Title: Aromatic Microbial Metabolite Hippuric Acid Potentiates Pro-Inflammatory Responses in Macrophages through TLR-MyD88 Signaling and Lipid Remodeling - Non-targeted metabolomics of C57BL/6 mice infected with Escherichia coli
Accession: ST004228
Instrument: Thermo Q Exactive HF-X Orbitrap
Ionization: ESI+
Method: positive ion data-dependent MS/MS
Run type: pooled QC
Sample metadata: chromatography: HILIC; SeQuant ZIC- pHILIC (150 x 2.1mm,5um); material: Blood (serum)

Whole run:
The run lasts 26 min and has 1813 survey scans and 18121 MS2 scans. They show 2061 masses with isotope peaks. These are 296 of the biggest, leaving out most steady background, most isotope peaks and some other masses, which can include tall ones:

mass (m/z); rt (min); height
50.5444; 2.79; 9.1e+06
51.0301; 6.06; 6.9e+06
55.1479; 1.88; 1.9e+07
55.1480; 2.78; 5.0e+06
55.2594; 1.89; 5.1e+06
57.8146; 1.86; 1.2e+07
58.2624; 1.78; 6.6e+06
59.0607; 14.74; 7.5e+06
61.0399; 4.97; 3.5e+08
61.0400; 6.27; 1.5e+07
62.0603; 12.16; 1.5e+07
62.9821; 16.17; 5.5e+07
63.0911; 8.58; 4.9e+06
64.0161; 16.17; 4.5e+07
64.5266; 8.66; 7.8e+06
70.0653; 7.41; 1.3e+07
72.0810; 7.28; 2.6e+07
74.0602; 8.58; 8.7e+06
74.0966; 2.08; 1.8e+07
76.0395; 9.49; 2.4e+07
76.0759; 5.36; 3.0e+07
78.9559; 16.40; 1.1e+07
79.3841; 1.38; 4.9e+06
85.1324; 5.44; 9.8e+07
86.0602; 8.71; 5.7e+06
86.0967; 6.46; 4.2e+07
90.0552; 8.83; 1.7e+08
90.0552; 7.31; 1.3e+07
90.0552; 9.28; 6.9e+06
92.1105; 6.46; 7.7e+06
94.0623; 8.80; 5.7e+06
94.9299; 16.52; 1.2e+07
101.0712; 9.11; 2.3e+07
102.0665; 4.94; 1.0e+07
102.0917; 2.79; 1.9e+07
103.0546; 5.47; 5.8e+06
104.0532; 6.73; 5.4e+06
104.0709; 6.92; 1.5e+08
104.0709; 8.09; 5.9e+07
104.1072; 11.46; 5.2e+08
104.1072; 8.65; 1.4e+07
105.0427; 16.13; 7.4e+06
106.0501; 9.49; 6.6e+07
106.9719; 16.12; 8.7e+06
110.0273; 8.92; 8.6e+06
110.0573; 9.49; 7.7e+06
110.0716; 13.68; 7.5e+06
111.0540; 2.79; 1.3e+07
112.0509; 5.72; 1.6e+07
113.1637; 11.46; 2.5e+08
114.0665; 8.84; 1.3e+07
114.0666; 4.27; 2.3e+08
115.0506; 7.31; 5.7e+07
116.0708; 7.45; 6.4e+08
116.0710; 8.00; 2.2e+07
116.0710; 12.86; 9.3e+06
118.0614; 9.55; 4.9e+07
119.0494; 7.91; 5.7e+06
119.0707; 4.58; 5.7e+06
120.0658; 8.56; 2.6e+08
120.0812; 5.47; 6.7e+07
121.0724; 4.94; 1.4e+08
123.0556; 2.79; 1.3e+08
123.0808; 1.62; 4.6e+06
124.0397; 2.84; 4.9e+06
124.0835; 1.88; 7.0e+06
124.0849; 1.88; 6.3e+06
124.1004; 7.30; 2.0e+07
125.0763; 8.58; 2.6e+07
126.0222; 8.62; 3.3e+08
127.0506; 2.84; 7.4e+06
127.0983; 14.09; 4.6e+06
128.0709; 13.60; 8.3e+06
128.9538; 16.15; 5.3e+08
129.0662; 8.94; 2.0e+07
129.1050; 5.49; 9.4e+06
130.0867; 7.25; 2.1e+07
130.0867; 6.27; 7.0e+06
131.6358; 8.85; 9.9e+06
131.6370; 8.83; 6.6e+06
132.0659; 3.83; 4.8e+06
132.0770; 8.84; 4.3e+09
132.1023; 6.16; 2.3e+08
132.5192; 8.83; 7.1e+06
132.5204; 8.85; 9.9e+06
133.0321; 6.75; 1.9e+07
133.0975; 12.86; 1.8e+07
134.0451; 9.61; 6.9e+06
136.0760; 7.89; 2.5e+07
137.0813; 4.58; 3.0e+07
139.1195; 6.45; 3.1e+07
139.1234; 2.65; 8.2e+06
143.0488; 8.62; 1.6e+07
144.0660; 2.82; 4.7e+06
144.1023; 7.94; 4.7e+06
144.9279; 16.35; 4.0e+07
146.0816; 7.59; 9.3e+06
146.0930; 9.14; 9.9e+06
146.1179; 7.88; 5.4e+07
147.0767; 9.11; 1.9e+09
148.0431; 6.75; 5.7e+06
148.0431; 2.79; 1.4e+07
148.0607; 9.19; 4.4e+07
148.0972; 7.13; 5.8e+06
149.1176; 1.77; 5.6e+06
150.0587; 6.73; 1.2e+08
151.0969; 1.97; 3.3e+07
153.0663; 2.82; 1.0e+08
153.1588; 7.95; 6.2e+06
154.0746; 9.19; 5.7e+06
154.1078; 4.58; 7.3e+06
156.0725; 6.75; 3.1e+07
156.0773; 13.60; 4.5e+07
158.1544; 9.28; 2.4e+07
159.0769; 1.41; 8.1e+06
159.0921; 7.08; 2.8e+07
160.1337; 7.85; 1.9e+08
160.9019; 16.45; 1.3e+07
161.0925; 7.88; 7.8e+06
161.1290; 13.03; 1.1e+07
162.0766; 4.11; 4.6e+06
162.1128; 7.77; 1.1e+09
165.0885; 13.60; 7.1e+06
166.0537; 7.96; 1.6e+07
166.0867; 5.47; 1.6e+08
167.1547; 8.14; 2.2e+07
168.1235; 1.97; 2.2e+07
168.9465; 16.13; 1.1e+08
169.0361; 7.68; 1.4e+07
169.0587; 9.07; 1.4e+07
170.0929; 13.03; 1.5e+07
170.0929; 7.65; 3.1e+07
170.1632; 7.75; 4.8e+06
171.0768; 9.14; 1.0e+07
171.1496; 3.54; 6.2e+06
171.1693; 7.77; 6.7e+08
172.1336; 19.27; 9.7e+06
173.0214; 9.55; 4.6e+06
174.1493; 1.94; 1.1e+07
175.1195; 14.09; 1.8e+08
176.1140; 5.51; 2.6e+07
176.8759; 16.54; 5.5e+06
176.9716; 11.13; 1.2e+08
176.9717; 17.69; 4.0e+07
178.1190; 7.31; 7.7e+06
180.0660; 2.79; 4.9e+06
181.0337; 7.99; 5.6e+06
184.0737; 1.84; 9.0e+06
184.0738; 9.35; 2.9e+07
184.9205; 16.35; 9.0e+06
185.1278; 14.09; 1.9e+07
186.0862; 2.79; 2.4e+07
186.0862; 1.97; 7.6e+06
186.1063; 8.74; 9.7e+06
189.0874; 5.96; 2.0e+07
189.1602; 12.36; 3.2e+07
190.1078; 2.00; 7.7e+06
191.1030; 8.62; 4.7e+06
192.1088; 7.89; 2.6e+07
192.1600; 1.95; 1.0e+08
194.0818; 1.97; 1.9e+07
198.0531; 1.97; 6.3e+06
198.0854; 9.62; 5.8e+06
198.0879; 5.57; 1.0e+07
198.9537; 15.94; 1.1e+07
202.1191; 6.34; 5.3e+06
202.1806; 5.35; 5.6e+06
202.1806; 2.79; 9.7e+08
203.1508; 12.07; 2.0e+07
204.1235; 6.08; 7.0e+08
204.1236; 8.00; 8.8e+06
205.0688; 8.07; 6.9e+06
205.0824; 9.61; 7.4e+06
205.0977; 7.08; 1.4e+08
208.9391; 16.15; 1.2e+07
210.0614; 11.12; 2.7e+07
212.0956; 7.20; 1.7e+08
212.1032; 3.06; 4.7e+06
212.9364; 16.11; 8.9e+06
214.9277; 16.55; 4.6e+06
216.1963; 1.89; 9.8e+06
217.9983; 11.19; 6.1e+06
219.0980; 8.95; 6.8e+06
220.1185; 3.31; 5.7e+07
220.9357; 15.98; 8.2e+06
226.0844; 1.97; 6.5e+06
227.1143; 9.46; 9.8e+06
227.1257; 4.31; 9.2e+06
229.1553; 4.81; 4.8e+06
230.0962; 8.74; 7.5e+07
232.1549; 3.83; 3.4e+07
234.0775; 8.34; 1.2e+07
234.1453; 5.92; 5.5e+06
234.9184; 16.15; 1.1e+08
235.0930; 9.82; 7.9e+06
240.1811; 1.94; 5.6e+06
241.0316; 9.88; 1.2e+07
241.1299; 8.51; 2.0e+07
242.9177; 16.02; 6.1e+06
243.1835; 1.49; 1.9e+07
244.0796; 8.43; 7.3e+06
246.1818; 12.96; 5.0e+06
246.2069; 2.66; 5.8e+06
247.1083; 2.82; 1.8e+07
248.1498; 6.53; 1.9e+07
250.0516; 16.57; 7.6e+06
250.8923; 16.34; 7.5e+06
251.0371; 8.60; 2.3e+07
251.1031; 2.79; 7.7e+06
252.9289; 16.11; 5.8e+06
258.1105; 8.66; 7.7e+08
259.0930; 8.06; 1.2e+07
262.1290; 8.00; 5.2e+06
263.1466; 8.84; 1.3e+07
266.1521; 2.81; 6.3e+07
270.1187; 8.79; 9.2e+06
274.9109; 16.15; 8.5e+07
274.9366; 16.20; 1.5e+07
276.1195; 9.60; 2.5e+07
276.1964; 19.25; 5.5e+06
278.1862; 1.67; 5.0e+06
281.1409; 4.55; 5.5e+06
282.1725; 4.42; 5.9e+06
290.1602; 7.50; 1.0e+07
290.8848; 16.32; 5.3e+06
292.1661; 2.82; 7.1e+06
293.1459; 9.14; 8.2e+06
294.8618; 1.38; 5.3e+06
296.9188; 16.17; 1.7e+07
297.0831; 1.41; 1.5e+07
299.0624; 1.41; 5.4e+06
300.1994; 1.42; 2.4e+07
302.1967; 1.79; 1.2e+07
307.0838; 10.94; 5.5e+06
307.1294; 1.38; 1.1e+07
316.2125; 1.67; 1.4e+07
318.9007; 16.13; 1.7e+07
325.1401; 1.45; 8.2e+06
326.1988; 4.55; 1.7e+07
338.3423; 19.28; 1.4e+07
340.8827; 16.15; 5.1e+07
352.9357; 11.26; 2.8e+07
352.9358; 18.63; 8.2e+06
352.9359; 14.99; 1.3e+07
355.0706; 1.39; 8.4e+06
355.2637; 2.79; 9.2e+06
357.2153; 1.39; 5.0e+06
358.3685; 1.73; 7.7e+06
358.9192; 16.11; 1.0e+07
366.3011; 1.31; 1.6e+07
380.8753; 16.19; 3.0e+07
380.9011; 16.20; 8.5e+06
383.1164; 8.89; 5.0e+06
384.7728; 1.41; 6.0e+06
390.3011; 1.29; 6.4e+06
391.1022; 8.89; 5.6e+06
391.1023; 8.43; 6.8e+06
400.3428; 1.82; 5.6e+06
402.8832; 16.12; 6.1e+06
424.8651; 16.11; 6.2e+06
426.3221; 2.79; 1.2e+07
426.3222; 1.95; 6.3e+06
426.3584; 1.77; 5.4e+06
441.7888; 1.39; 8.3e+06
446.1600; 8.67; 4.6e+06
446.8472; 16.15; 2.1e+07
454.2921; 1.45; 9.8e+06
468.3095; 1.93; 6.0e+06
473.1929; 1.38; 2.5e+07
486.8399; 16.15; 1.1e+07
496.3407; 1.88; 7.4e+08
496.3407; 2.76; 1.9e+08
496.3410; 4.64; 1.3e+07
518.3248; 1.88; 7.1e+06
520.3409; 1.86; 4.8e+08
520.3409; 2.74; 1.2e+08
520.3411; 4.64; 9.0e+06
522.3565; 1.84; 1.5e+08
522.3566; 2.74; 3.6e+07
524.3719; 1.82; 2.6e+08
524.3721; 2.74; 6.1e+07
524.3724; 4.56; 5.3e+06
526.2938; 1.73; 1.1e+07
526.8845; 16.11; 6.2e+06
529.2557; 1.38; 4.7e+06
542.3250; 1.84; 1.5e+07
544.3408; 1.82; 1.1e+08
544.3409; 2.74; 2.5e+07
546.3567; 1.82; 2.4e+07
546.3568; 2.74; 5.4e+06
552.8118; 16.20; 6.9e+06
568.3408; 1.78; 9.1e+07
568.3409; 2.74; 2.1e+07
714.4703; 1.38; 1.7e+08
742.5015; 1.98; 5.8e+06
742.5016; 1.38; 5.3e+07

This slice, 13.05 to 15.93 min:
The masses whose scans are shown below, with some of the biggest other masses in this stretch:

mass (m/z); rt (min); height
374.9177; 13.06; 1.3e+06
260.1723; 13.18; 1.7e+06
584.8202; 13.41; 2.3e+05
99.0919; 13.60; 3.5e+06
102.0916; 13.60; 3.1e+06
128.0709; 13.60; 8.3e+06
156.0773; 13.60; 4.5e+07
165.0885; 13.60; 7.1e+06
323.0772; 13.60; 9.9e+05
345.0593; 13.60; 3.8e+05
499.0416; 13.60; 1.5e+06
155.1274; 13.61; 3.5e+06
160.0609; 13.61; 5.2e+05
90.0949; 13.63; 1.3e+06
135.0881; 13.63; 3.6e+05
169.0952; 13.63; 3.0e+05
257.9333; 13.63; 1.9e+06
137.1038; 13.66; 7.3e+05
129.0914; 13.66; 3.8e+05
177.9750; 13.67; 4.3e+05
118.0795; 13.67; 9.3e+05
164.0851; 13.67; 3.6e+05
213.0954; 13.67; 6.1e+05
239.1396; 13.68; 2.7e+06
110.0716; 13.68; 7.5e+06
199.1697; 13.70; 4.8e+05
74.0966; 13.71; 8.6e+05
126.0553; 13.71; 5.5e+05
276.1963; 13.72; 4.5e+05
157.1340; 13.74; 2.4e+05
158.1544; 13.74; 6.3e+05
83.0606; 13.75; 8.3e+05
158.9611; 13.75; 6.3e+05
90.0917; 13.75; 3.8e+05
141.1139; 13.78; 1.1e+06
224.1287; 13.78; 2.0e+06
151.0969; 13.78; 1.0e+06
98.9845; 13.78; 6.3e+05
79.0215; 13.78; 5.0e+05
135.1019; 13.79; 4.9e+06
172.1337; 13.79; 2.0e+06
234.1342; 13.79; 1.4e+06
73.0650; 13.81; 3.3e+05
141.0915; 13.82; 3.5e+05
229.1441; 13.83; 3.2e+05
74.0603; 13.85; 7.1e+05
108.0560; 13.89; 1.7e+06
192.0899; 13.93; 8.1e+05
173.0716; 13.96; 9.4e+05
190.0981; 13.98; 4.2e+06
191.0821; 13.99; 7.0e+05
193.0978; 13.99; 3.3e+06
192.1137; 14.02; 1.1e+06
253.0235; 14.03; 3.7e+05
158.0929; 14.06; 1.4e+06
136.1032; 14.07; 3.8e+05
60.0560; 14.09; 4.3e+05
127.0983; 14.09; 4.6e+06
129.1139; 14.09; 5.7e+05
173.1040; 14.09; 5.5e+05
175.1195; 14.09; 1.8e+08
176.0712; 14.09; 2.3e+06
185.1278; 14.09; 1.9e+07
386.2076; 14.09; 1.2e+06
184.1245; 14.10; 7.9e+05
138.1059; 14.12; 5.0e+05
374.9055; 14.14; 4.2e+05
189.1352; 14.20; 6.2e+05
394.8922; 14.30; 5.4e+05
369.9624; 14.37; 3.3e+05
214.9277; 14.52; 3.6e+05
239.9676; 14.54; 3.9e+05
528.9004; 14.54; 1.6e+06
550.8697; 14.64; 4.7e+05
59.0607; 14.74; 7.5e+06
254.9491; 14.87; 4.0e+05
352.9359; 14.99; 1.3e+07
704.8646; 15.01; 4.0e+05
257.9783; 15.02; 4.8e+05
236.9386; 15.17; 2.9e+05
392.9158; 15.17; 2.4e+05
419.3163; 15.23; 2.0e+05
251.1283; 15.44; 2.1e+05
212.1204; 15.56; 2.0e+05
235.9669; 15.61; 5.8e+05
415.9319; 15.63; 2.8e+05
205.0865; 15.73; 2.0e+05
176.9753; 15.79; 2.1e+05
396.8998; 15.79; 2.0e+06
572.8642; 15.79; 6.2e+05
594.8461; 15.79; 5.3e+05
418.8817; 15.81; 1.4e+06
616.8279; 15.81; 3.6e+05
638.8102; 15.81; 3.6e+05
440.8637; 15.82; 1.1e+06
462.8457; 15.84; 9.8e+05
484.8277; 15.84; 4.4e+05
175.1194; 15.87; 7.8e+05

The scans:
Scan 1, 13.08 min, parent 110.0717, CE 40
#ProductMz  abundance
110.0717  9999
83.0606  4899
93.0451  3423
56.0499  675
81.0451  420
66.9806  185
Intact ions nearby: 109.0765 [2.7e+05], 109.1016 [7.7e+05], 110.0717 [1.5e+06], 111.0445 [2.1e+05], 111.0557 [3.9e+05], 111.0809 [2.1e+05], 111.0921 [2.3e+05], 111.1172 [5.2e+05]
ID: Composition C5H8N3+; not identified further. (p = 1.00)

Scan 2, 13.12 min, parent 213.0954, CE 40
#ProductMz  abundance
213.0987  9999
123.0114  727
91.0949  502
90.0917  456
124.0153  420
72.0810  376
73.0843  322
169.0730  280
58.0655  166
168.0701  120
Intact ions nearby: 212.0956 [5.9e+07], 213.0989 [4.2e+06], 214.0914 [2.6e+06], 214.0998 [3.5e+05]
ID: Fragments with one fitting formula: 90.0917 C4H12NO+, 58.0655 C3H8N+. The spectrum may be mixed.

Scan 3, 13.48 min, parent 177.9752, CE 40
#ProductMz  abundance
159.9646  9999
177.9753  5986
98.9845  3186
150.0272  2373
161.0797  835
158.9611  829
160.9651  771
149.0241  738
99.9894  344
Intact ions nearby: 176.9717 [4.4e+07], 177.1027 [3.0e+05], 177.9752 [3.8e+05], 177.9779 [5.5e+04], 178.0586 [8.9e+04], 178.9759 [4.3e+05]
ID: Neutral losses: H2O to 159.9646. Composition CH7O6P2+; not identified further. The selected precursor is its M+1 isotope peak.

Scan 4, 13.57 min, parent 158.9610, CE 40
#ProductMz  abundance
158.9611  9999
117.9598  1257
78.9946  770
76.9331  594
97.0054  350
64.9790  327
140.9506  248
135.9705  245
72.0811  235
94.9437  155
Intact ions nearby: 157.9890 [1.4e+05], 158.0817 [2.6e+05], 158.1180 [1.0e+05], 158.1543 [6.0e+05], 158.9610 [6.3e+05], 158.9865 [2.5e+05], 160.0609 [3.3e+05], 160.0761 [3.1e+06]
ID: Neutral losses: H2O to 140.9506, CH2O2 + H2O to 94.9437, HPO3 to 78.9946. Best ion formula, uncertain: CH5O5P2+. Possibly formed in the source.

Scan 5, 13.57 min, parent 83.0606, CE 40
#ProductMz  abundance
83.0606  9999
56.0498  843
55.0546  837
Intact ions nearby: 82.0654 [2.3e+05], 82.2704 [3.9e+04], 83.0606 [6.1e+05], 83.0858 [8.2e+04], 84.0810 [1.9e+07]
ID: C4H7N2+; most likely C4H6N2 as [M+H]+. No structure assigned. (p = 0.93).
Ranked candidates for C4H6N2 [M+H]+:
  Fomepizole, Cc1cn[nH]c1, p=9%
  4-methylimidazole, Cc1cnc[nH]1, p=5%
  N-methylpyrazole, Cn1cccn1, p=4%
  5-methyl-1H-pyrazole, Cc1ccn[nH]1, p=3%
  1-Methylimidazole, Cn1ccnc1, p=3%
  something else, p=76%

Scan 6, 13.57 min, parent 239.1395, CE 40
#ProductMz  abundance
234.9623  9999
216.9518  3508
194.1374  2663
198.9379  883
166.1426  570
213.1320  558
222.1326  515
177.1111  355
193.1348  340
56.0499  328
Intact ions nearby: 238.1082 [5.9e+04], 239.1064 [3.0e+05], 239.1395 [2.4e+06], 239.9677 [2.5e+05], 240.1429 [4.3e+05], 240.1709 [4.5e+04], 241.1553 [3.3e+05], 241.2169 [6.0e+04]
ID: Composition C12H19N2O3+; not identified further. This ion alone may not settle the call. Some main peaks are unassigned, so the spectrum may be mixed.

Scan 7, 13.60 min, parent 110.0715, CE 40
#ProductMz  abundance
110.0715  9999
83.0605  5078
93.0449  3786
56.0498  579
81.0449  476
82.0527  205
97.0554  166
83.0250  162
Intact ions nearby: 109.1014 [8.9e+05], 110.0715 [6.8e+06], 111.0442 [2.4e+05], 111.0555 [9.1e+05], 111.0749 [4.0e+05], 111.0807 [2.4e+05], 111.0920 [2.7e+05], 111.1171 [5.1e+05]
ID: Composition C5H8N3+; not identified further. (p = 1.00)

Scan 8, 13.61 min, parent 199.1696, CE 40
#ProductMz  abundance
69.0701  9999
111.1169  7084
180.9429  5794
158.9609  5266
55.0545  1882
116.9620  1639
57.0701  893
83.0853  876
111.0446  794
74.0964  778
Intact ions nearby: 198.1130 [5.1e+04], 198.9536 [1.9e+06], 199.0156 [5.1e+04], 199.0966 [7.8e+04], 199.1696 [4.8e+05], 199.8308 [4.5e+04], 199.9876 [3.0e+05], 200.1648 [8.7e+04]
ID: Composition C12H23O2+; not identified further. (p = 0.97)

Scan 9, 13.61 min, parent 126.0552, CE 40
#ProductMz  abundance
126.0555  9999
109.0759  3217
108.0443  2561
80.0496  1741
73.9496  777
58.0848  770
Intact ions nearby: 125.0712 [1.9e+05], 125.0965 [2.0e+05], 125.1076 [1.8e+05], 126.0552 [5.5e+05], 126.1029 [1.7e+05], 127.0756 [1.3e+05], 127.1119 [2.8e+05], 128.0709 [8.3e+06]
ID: Neutral losses: H2O to 108.0443, CH2O2 to 80.0496. Composition C6H8NO2+; not identified further.

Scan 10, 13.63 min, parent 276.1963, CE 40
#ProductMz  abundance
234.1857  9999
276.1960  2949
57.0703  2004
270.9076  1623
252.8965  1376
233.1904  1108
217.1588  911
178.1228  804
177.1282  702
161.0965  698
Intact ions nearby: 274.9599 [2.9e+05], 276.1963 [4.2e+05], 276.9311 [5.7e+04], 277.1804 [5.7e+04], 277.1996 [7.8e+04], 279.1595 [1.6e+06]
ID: Composition C17H26NO2+; not identified further. (p = 0.93).
Ranked candidates for C17H25NO2 [M+H]+:
  CC(C)(C)c1cc(C2CC(=O)N2)cc(C(C)(C)C)c1O (in silico), p=10%
  3-(3,5-ditert-butyl-2-hydroxyphenyl)prop-2-enamide, CC(C)(C)c1cc(C=CC(N)=O)c(O)c(C(C)(C)C)c1, p=3%
  something else, p=87%

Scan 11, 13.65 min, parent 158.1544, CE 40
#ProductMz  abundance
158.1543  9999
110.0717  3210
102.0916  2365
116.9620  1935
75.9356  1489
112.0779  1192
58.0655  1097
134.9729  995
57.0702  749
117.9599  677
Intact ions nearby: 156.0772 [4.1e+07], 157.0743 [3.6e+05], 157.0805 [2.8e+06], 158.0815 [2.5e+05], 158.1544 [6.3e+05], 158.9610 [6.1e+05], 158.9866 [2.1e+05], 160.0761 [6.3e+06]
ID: Neutral losses: C4H8 to 102.0916. Best ion formula, uncertain: C9H20NO+.

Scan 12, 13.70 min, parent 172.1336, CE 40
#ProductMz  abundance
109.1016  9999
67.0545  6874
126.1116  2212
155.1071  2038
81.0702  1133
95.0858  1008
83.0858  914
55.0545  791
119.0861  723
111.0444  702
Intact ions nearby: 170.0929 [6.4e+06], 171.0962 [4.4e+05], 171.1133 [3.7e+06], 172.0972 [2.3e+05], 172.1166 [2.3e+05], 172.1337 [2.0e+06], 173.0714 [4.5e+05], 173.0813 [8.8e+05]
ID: Composition C9H18NO2+; not identified further. (p = 1.00)

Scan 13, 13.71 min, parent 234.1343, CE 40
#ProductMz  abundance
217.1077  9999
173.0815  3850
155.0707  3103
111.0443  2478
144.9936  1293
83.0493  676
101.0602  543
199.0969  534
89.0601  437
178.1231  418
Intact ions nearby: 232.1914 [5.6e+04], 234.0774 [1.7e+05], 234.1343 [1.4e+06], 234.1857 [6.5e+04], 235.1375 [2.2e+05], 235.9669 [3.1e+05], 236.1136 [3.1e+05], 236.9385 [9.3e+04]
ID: Composition C10H20NO5+; not identified further. (p = 1.00)

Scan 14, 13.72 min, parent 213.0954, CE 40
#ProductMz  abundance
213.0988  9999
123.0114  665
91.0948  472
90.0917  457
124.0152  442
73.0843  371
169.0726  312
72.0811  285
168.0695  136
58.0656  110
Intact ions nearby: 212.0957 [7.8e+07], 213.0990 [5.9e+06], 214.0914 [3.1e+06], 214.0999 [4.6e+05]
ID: Fragments with one fitting formula: 90.0917 C4H12NO+, 58.0656 C3H8N+. The spectrum may be mixed.

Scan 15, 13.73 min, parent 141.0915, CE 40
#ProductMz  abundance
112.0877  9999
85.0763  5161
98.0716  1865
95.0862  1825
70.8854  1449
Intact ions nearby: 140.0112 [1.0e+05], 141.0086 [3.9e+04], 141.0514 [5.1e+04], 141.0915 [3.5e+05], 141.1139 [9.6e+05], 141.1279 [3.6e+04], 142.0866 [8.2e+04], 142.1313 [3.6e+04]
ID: C8H13O2+; most likely C8H12O2 as [M+H]+. No structure assigned. (p = 0.82) The spectrum may be mixed.

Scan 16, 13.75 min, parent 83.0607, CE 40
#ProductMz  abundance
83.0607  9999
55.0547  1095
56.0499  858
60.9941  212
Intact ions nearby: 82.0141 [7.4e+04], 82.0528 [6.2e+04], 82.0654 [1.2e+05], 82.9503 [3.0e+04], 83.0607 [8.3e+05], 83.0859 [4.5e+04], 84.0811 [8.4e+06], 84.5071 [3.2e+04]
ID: Neutral losses: HCN to 56.0499. Composition C4H7N2+; not identified further. This scan alone may not settle the call.

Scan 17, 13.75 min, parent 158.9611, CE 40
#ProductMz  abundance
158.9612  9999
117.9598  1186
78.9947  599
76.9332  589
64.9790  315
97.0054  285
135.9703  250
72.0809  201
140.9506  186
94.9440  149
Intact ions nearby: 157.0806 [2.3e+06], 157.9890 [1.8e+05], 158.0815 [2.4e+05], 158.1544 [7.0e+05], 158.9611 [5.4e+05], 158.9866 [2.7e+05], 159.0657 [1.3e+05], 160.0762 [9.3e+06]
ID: Neutral losses: HPO3 to 78.9947. Best ion formula, uncertain: CH5O5P2+. Possibly formed in the source. The spectrum may be mixed.

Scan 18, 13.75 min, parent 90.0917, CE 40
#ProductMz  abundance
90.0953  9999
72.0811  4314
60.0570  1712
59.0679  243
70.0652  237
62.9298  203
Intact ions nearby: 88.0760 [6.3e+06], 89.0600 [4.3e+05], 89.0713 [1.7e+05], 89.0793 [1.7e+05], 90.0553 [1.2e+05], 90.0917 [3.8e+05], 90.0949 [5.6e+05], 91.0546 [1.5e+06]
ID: Neutral losses: H2O to 72.0811. Fragments with one fitting formula: 72.0811 C4H10N+. Tentative formulas, best first: C4H12NO+, score 0.88. The first would be C4H11NO as [M+H]+. The spectrum may be mixed.

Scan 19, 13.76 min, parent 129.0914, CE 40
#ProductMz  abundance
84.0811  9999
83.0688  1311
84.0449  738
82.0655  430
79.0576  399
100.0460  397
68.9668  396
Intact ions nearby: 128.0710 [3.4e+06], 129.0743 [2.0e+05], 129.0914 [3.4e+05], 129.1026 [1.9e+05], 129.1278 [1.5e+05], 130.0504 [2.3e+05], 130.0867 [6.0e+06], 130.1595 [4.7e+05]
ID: Fragments with one fitting formula: 84.0811 C5H10N+, 84.0449 C4H6NO+. Possible markers: 84.0811 (lysine or pipecolate immonium). The spectrum may be mixed.

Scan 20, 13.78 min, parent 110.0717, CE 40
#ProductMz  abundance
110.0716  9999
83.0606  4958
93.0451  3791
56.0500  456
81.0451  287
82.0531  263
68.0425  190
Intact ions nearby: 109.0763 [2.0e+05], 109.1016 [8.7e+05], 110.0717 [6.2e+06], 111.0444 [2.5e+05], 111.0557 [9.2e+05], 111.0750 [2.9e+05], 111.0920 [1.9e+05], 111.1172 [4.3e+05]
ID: Composition C5H8N3+; not identified further. (p = 1.00)

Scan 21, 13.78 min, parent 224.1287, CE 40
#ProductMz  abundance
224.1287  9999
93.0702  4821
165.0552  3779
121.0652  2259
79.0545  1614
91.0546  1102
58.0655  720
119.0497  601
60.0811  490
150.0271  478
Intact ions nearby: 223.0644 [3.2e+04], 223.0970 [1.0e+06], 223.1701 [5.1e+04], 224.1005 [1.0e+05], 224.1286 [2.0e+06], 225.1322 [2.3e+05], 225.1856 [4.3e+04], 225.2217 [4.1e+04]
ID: Composition C12H18NO3+; not identified further. (p = 1.00).
Ranked candidates for C12H18NO3 [M]+:
  tyrosine betaine, C[N+](C)(C)C(Cc1ccc(O)cc1)C(=O)O, p=10%
  C[N+](C)(C)CC(OC(=O)O)c1ccccc1 (in silico), p=5%
  something else, p=85%

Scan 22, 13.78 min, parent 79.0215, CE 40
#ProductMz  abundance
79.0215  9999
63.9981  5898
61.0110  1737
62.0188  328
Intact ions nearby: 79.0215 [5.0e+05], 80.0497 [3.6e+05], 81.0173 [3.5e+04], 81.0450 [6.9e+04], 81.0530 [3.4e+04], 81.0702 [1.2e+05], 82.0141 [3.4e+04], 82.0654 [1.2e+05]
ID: Neutral losses: H2O to 61.0110. Likely Dimethyl sulfoxide, C[S+](C)[O-] or a close isomer (C2H6OS, [M+H]+). (p = 0.87).
Ranked candidates for C2H6OS [M+H]+:
  Dimethyl sulfoxide, C[S+](C)[O-], p=45%
  something else, p=55%

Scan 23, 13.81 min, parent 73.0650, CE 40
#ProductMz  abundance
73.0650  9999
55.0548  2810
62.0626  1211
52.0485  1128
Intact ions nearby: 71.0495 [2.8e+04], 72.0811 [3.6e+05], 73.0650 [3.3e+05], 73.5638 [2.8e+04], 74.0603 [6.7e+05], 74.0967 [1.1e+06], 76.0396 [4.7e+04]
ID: Neutral losses: H2O to 55.0548. Composition C4H9O+; not identified further. Possibly formed in the source. (p = 1.00)

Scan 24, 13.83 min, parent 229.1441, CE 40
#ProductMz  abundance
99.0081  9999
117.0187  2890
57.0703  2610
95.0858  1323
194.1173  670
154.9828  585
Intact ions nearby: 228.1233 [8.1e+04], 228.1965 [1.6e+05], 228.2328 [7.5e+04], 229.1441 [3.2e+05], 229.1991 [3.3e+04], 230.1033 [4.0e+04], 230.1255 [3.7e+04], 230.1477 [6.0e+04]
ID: C12H21O4+; most likely C12H20O4 as [M+H]+. No structure assigned. (p = 0.98).
Ranked candidates for C12H20O4 [M+H]+:
  bis(2-methylpropyl) (E)-but-2-enedioate, CC(C)COC(=O)C=CC(=O)OCC(C)C, p=19%
  Dibutyl maleate, CCCCOC(=O)C=CC(=O)OCCCC, p=10%
  bis(2-methylpropyl) 2-methylidenepropanedioate, C=C(C(=O)OCC(C)C)C(=O)OCC(C)C, p=4%
  something else, p=67%

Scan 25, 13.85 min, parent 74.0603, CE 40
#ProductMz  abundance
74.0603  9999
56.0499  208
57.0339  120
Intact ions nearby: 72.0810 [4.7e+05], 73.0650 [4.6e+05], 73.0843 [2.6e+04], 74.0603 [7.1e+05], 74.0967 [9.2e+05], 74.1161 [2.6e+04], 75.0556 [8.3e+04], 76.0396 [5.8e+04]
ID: Neutral losses: NH3 to 57.0339, H2O to 56.0499. C3H8NO+; most likely C3H7NO as [M+H]+. No structure assigned. (p = 0.89) The spectrum may be mixed.
Ranked candidates for C3H7NO [M+H]+:
  Aminoacetone, CC(=O)CN, p=22%
  Propanamide, CCC(N)=O, p=9%
  2-aminoprop-2-en-1-ol, C=C(N)CO, p=3%
  something else, p=66%

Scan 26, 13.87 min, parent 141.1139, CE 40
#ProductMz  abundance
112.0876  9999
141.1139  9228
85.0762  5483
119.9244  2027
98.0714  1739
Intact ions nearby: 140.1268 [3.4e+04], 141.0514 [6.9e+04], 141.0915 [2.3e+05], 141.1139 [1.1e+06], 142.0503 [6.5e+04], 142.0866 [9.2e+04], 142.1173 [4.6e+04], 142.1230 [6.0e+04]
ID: Likely Methenamine, C1N2CN3CN1CN(C2)C3 or a close isomer (C6H12N4, [M+H]+). (p = 0.80).
Ranked candidates for C6H12N4 [M+H]+:
  Methenamine, C1N2CN3CN1CN(C2)C3, p=40%
  1,2,3,4,5,6,7,8-octahydropyrazino[2,3-b]pyrazine, C1CNC2=C(N1)NCCN2, p=4%
  something else, p=56%

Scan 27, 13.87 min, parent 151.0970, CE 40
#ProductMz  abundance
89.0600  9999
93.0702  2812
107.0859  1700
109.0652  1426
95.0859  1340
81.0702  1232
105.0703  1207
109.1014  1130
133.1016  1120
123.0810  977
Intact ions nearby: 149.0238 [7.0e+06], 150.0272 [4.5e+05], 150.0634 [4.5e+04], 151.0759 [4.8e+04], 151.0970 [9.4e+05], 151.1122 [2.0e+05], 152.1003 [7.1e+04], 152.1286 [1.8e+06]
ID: [M+H]+ of C6H14O4; a weak lead is Triethylene glycol, OCCOCCOCCO or something close to it.

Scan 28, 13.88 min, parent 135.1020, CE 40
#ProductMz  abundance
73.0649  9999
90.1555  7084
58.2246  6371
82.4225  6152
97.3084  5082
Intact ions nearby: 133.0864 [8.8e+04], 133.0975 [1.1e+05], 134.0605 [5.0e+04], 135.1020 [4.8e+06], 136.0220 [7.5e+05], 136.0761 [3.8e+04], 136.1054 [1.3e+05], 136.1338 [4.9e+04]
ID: Composition C6H15O3+; not identified further. This scan alone may not settle the call. Some main peaks are unassigned, so the spectrum may be mixed.

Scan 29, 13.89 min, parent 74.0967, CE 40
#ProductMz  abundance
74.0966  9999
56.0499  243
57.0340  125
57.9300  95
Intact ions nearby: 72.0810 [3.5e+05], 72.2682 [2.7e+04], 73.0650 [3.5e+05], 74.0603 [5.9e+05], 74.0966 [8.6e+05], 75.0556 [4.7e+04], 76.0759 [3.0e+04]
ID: Best ion formula, uncertain: C4H12N+. Possibly formed in the source.

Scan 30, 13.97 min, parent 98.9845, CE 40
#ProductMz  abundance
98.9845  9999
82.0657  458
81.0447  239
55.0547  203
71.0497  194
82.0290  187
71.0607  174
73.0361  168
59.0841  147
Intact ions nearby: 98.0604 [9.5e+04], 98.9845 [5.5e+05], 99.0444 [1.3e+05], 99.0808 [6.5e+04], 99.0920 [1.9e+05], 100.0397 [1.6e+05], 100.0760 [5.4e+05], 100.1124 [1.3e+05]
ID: Best ion formula, uncertain: H4O4P+. Possibly formed in the source.

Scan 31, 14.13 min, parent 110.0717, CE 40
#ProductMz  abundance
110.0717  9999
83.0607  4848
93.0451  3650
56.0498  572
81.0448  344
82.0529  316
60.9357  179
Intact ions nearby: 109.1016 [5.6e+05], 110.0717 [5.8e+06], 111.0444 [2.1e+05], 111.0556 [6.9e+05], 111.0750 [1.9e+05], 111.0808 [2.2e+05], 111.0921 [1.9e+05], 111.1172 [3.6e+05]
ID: Composition C5H8N3+; not identified further. (p = 1.00)

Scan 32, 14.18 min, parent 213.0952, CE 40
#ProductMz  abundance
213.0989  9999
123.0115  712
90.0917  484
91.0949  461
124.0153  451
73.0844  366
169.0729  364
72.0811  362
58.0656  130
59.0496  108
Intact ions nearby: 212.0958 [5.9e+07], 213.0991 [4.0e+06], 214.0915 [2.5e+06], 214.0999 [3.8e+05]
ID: Fragments with one fitting formula: 90.0917 C4H12NO+, 59.0496 C3H7O+, 58.0656 C3H8N+. The spectrum may be mixed.

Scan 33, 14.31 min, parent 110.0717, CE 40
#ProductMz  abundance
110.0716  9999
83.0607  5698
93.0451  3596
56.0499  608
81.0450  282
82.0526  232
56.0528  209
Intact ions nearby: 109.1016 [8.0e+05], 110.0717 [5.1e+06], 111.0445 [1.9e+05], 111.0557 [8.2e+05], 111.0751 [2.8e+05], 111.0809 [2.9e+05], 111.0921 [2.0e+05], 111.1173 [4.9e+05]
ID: Composition C5H8N3+; not identified further. (p = 1.00)

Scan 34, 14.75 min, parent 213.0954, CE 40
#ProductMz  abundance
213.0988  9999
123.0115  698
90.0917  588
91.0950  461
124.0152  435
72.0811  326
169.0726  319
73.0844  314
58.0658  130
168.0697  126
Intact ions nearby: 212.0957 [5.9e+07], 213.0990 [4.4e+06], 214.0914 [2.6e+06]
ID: Fragments with one fitting formula: 90.0917 C4H12NO+, 58.0658 C3H8N+. The spectrum may be mixed.

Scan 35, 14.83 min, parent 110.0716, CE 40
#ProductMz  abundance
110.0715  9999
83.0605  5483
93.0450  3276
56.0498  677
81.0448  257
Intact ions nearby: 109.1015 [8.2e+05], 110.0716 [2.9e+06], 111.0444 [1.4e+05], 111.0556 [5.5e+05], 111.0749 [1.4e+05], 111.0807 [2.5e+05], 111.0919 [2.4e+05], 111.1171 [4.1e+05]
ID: C5H8N3+; most likely C5H7N3 as [M+H]+. No structure assigned. (p = 0.91)

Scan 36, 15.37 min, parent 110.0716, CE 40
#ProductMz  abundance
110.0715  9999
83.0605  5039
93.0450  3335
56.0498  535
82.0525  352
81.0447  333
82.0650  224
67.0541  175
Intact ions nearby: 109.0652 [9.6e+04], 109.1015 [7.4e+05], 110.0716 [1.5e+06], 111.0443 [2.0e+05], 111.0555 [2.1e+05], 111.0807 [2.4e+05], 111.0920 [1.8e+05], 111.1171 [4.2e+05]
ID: Composition C5H8N3+; not identified further. (p = 1.00)

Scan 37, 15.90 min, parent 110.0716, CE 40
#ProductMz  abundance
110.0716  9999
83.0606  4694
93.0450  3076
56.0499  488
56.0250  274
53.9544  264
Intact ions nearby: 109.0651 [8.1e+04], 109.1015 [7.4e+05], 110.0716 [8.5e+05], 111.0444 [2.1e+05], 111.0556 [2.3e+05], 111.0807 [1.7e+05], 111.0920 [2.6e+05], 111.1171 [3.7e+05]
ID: Composition C5H8N3+; not identified further. (p = 1.00)

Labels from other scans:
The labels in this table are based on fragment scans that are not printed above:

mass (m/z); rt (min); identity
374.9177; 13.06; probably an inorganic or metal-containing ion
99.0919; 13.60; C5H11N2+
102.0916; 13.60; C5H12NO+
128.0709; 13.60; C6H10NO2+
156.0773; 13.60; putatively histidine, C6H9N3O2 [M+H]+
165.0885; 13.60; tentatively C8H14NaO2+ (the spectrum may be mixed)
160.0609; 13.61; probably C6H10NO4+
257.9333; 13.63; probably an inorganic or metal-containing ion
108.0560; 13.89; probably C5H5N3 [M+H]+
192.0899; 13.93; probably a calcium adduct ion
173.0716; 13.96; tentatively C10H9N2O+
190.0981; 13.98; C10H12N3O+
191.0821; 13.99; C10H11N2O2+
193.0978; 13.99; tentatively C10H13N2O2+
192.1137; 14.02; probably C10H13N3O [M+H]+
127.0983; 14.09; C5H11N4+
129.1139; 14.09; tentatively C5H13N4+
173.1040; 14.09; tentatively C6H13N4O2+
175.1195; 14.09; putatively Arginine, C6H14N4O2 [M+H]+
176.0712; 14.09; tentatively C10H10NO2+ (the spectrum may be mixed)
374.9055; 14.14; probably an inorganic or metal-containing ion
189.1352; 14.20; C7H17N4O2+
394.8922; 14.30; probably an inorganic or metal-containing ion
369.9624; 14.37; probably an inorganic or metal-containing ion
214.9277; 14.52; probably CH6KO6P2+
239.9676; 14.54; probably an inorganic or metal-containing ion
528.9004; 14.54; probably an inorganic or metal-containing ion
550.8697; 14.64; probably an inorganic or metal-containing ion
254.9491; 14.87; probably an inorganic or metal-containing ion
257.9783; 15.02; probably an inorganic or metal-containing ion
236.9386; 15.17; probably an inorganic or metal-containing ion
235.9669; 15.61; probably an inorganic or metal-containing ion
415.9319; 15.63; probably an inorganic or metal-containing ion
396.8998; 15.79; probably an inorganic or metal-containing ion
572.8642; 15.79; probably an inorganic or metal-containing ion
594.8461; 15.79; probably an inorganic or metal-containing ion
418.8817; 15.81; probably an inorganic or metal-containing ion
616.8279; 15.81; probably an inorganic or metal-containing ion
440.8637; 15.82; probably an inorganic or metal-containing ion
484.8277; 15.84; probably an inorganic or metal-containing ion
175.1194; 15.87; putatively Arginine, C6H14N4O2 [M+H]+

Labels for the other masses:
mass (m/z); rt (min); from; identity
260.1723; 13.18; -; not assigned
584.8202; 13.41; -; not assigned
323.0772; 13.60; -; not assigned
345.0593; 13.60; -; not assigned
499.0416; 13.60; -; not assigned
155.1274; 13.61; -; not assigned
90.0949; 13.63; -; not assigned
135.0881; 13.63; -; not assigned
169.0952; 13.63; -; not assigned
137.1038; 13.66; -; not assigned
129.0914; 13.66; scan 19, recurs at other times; not assigned (perhaps background, or a peak's tail)
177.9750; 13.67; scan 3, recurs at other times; perhaps an isotope peak of CH7O6P2+ (perhaps background, or a peak's tail)
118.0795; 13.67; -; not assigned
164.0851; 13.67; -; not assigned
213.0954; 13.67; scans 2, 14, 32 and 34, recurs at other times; not assigned (perhaps background, or a peak's tail)
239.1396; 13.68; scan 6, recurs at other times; probably C12H19N2O3+ (the spectrum may be mixed) (perhaps background, or a peak's tail)
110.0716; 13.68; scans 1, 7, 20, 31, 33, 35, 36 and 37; probably C5H7N3 [M+H]+
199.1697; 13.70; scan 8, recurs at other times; C12H23O2+ (perhaps background, or a peak's tail)
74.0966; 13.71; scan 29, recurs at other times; tentatively C4H12N+ (perhaps background, or a peak's tail)
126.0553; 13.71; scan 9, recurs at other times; probably C6H8NO2+ (perhaps background, or a peak's tail)
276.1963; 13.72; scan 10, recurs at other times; C17H26NO2+ (perhaps background, or a peak's tail)
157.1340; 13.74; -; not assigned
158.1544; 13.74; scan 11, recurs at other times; tentatively C9H20NO+ (perhaps background, or a peak's tail)
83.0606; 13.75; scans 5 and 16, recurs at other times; probably C4H6N2 [M+H]+ (perhaps background, or a peak's tail)
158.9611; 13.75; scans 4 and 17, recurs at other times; tentatively CH5O5P2+ (perhaps background, or a peak's tail)
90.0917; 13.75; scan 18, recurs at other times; not assigned (perhaps background, or a peak's tail)
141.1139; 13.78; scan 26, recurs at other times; likely Methenamine or an isomer, C6H12N4 [M+H]+, usually a lab contaminant (perhaps background, or a peak's tail)
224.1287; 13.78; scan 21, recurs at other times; C12H18NO3+ (perhaps background, or a peak's tail)
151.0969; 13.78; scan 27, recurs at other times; tentatively Triethylene glycol or an isomer, C6H14O4 [M+H]+, usually a lab contaminant (perhaps background, or a peak's tail)
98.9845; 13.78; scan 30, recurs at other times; tentatively H4O4P+ (perhaps background, or a peak's tail)
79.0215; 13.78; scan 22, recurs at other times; likely Dimethyl sulfoxide or an isomer, C2H6OS [M+H]+, usually a lab contaminant (perhaps background, or a peak's tail)
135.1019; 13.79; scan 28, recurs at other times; probably C6H15O3+ (the spectrum may be mixed) (perhaps background, or a peak's tail)
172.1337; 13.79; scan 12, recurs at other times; C9H18NO2+ (perhaps background, or a peak's tail)
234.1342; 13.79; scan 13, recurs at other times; C10H20NO5+ (perhaps background, or a peak's tail)
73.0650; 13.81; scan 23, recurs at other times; C4H9O+ (perhaps background, or a peak's tail)
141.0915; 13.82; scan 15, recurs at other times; probably C8H12O2 [M+H]+ (the spectrum may be mixed) (perhaps background, or a peak's tail)
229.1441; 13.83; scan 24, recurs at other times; probably C12H20O4 [M+H]+ (perhaps background, or a peak's tail)
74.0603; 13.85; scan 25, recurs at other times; probably C3H7NO [M+H]+ (the spectrum may be mixed) (perhaps background, or a peak's tail)
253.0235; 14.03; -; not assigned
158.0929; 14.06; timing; probably [M+H-NH3]+ of the molecule that gives 175.1195 (putatively Arginine)
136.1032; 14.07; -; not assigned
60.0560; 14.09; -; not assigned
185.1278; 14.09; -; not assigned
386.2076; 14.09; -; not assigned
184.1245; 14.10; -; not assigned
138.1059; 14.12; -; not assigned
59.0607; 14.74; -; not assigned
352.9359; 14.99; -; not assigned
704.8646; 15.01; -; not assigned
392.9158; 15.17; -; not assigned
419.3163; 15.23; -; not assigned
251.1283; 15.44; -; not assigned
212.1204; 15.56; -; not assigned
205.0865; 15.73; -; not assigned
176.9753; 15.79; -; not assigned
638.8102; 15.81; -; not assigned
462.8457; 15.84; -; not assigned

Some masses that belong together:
- At 14.09 min, 2 masses probably come from one molecule, putatively Arginine (C6H14N4O2): 175.1195 [M+H]+ and 158.0929 [M+H-NH3]+.